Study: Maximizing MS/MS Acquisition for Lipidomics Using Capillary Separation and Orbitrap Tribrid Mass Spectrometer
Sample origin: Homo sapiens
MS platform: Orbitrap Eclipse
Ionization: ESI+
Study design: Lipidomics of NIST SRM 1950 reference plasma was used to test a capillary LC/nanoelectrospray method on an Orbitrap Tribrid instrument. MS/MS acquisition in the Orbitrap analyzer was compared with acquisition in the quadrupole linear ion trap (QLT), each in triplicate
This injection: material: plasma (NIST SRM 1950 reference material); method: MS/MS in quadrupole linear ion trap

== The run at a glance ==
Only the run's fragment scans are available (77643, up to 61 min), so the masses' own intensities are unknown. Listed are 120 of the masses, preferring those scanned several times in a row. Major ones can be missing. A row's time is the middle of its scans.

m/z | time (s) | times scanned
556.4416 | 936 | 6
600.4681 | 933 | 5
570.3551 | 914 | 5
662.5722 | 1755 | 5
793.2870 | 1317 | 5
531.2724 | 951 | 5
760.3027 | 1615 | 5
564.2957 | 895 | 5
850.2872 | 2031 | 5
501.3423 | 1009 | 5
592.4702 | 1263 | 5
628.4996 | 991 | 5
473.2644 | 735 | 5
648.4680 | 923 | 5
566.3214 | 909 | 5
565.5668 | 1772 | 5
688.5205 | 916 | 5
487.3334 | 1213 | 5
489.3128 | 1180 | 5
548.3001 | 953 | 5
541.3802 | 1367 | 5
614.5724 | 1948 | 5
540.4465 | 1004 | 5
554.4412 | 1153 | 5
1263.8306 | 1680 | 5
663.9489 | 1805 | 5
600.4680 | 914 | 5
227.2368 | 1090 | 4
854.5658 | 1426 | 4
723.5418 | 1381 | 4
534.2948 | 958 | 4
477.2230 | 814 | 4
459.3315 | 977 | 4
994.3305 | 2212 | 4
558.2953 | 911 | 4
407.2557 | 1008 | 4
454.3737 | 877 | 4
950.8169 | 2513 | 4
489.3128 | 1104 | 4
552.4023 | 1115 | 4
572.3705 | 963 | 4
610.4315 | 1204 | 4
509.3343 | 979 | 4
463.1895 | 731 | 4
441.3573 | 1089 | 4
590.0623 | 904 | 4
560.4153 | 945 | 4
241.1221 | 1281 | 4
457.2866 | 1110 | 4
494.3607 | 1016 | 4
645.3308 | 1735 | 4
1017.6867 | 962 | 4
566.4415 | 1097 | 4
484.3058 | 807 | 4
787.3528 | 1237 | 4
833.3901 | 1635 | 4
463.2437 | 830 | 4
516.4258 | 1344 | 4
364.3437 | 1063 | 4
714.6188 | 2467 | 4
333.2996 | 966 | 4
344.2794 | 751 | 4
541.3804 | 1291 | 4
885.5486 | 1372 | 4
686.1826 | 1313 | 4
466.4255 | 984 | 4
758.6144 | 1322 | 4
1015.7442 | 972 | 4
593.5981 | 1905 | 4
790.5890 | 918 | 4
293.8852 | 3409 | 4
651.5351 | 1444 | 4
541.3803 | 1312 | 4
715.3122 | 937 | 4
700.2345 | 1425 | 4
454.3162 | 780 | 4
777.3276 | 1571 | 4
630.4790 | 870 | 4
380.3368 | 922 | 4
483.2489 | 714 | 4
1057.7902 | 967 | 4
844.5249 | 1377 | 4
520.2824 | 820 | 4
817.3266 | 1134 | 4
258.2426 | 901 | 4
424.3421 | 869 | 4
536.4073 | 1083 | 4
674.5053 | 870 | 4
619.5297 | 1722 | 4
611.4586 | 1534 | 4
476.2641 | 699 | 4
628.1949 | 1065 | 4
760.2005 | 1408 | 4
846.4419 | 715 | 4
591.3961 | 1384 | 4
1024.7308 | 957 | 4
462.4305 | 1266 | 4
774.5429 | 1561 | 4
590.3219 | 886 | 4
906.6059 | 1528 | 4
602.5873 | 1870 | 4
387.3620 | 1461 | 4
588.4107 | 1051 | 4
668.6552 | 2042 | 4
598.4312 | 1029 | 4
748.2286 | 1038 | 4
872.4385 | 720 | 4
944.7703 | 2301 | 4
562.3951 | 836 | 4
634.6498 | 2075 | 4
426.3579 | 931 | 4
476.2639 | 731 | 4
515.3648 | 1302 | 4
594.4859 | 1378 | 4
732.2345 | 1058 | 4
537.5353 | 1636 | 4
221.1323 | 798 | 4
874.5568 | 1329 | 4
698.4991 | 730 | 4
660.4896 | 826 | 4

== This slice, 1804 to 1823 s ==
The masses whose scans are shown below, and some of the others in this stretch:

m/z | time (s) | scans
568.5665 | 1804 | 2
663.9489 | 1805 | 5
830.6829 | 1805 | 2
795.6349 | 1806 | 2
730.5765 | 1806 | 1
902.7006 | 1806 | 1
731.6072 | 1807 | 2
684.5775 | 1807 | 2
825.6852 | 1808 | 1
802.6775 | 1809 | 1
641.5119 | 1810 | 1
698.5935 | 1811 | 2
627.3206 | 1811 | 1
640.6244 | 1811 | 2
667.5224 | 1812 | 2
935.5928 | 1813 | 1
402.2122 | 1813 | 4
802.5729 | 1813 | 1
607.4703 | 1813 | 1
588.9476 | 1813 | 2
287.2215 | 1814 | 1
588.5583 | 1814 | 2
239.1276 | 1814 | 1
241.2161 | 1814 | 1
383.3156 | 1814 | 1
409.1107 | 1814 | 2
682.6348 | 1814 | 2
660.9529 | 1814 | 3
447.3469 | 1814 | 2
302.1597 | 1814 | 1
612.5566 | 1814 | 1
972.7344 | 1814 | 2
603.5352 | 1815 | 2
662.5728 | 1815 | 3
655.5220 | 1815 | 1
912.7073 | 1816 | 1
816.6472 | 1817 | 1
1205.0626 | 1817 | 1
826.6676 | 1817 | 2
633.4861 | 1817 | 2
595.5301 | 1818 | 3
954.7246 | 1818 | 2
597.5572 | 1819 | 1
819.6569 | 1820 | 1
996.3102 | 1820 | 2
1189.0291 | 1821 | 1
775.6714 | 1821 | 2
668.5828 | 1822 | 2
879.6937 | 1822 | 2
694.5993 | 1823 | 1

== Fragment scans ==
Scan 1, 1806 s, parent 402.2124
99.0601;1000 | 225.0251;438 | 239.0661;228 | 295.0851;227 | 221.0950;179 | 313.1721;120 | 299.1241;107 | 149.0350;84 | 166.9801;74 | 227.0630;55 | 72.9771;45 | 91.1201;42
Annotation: Likely siloxane background ion. A better scan would help confirm this.

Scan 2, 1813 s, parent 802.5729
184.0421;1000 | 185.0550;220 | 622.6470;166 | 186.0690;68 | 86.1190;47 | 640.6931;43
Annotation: Composition C45H82NNaO7P+; not identified further. Another ion of the same compound would help confirm this.

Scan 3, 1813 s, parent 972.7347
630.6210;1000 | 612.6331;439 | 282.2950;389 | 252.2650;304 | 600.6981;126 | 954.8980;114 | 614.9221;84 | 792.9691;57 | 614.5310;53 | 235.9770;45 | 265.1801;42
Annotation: Best ion formula, uncertain: C54H102NO13+.

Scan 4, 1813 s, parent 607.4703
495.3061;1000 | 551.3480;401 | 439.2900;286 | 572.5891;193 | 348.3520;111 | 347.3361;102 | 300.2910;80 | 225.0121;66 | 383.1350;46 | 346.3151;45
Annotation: Best ion formula, uncertain: C35H68KO5+. Another ion of the same compound would help confirm this. Some main peaks are unassigned, so the spectrum may be mixed.

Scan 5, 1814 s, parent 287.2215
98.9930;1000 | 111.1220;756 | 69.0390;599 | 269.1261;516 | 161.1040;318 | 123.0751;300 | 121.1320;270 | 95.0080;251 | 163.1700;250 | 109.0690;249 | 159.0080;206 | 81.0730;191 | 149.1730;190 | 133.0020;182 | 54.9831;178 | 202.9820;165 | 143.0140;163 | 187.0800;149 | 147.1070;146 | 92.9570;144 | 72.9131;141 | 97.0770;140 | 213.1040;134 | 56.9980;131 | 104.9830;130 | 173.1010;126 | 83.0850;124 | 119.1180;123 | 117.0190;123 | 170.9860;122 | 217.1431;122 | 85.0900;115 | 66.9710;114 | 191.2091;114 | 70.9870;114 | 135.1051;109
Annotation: Best ion formula, uncertain: C16H31O4+. Some main peaks are unassigned, so the spectrum may be mixed.

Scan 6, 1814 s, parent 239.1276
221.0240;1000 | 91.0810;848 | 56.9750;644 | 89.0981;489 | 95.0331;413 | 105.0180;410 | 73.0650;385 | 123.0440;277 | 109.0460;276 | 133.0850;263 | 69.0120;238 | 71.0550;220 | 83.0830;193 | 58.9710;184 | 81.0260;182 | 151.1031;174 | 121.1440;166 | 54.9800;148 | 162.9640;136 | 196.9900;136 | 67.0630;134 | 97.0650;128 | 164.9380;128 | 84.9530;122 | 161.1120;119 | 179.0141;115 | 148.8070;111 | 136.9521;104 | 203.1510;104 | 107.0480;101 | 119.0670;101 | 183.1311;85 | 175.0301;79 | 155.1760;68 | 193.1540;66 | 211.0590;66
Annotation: Best ion formula, uncertain: C13H19O4+.

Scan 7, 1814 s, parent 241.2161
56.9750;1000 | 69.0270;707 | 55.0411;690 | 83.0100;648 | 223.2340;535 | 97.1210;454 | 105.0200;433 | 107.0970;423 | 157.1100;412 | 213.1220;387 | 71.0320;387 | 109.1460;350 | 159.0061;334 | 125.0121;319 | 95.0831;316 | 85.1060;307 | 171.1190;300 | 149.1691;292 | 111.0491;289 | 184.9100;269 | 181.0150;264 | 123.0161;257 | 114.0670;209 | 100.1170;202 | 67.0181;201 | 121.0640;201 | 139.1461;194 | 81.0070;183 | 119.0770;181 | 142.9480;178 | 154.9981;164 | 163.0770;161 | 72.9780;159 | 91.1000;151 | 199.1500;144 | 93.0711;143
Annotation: Best ion formula, uncertain: C15H29O2+. Some main peaks are unassigned, so the spectrum may be mixed.

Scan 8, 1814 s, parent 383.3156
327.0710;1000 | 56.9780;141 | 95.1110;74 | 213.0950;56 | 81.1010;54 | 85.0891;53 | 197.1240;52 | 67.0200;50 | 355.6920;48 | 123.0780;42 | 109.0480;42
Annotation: Best ion formula, uncertain: C23H43O4+. May be an in-source fragment. Some main peaks are unassigned, so the spectrum may be mixed.

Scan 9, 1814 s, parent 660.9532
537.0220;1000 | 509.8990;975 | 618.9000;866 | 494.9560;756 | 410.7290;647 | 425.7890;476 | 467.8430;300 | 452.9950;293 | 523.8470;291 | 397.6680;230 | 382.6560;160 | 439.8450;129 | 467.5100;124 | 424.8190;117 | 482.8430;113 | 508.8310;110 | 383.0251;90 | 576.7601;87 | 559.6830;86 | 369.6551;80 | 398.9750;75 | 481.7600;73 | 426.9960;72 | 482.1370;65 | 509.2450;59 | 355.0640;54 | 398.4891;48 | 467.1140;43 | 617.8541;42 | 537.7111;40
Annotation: Likely inorganic or metal-containing ion.

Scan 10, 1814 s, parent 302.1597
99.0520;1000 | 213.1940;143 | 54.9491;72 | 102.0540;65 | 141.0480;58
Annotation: Composition C14H24NO6+; not identified further. A better scan would help confirm this.

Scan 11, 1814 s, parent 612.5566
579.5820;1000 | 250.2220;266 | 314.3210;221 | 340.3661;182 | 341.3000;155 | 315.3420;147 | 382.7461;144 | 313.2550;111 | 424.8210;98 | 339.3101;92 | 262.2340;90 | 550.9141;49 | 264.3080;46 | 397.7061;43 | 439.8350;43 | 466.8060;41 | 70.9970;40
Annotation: Best ion formula, uncertain: C37H74NO5+. Some main peaks are unassigned, so the spectrum may be mixed.

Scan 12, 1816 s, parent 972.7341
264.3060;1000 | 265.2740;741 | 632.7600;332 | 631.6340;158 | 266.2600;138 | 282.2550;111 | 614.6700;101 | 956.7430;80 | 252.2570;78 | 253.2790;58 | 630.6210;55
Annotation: Best ion formula, uncertain: C54H102NO13+.

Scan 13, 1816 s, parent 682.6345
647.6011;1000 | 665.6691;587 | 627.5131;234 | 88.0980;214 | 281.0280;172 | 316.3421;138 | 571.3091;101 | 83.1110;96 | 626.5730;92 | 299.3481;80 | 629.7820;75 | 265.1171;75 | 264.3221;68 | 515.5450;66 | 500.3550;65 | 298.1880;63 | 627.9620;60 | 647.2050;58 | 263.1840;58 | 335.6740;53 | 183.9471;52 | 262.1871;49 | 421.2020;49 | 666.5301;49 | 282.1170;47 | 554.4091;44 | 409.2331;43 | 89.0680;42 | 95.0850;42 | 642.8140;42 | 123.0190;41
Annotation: Best ion formula, uncertain: C42H84NO5+. Some main peaks are unassigned, so the spectrum may be mixed.

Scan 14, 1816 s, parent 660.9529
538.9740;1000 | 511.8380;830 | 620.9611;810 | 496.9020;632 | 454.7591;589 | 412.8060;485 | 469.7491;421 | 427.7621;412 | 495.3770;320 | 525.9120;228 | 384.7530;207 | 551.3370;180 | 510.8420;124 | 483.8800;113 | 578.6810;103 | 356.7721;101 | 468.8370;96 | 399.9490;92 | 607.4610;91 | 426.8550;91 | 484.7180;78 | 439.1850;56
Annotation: Likely inorganic or metal-containing ion.

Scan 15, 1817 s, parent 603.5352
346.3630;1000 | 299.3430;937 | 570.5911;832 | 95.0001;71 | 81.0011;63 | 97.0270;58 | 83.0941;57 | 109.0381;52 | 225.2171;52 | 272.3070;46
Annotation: Composition C39H71O4+; not identified further. A better scan would help confirm this. Some main peaks are unassigned, so the spectrum may be mixed.

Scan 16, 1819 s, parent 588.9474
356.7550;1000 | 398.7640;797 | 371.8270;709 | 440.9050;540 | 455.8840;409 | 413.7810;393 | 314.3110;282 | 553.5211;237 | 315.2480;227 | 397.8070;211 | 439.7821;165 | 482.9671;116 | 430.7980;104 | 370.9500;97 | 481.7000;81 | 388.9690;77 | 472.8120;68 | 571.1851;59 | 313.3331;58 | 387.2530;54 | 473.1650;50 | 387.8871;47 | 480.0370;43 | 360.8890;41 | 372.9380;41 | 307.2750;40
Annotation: Likely inorganic or metal-containing ion.

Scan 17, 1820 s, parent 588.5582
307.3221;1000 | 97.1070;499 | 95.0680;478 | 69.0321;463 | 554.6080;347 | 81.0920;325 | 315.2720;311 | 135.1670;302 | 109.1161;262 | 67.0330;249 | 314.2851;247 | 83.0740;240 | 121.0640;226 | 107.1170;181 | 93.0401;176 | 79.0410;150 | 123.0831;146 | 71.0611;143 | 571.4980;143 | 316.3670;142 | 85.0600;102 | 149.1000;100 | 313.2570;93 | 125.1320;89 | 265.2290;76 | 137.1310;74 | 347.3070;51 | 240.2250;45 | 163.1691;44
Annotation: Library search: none. No formula scored well.

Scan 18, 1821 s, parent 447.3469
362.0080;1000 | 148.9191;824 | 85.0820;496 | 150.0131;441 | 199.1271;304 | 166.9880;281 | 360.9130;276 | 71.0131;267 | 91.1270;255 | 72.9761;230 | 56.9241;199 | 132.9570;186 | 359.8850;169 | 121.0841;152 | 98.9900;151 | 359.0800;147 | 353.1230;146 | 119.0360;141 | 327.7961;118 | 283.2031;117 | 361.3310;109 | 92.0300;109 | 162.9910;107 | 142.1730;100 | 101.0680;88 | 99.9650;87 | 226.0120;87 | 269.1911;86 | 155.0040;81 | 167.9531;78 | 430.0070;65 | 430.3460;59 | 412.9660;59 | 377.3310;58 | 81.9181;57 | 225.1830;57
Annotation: Best ion formula, uncertain: C28H47O4+. Some main peaks are unassigned, so the spectrum may be mixed.

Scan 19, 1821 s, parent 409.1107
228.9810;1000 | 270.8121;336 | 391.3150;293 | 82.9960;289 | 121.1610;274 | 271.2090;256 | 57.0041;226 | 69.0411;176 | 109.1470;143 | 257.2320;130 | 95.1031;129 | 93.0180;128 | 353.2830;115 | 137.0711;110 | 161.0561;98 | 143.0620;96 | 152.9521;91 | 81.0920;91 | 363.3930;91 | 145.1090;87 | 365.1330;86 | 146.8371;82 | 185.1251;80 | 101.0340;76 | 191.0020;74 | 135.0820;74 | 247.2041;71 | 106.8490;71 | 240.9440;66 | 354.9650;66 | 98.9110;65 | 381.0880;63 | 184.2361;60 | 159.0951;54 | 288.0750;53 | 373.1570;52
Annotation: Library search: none. No formula scored well.

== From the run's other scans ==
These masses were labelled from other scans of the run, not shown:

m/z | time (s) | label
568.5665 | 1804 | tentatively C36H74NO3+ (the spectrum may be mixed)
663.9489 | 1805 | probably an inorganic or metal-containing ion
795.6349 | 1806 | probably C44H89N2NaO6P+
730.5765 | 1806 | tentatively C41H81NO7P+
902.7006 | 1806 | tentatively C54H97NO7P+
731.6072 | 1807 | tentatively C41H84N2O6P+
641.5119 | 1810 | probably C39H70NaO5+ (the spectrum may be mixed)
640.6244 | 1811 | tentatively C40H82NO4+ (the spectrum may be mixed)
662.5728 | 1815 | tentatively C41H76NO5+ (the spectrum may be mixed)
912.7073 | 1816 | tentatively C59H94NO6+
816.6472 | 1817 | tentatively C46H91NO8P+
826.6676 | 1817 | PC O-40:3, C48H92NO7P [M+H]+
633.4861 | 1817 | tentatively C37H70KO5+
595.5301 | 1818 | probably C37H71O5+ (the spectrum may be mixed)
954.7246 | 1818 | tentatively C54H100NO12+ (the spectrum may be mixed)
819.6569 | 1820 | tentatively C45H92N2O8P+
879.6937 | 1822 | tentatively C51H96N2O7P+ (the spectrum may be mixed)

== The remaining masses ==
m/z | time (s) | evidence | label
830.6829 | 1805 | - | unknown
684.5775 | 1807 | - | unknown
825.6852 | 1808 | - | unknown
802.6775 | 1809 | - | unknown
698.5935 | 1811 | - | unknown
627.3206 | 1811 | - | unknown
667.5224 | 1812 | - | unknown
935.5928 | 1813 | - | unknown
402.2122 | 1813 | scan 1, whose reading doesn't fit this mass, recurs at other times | unknown (perhaps background, or a peak's tail)
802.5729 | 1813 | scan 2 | probably C45H82NNaO7P+
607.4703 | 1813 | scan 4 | tentatively C35H68KO5+ (the spectrum may be mixed)
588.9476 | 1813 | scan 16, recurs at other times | probably an inorganic or metal-containing ion (perhaps background, or a peak's tail)
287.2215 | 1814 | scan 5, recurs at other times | tentatively C16H31O4+ (the spectrum may be mixed) (perhaps background, or a peak's tail)
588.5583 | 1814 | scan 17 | unknown
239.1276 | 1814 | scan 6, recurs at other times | tentatively C13H19O4+ (perhaps background, or a peak's tail)
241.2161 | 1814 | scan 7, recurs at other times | tentatively C15H29O2+ (the spectrum may be mixed) (perhaps background, or a peak's tail)
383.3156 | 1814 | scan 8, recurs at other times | tentatively C23H43O4+ (the spectrum may be mixed) (perhaps background, or a peak's tail)
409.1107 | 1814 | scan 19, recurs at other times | unknown (perhaps background, or a peak's tail)
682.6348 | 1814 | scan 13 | tentatively C42H84NO5+ (the spectrum may be mixed)
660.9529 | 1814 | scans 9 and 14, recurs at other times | probably an inorganic or metal-containing ion (perhaps background, or a peak's tail)
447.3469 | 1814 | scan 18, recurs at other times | tentatively C28H47O4+ (the spectrum may be mixed) (perhaps background, or a peak's tail)
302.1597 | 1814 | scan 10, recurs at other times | probably C14H24NO6+ (perhaps background, or a peak's tail)
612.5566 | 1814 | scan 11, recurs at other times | tentatively C37H74NO5+ (the spectrum may be mixed) (perhaps background, or a peak's tail)
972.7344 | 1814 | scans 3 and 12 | tentatively C54H102NO13+
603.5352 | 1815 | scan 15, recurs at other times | probably C39H71O4+ (the spectrum may be mixed) (perhaps background, or a peak's tail)
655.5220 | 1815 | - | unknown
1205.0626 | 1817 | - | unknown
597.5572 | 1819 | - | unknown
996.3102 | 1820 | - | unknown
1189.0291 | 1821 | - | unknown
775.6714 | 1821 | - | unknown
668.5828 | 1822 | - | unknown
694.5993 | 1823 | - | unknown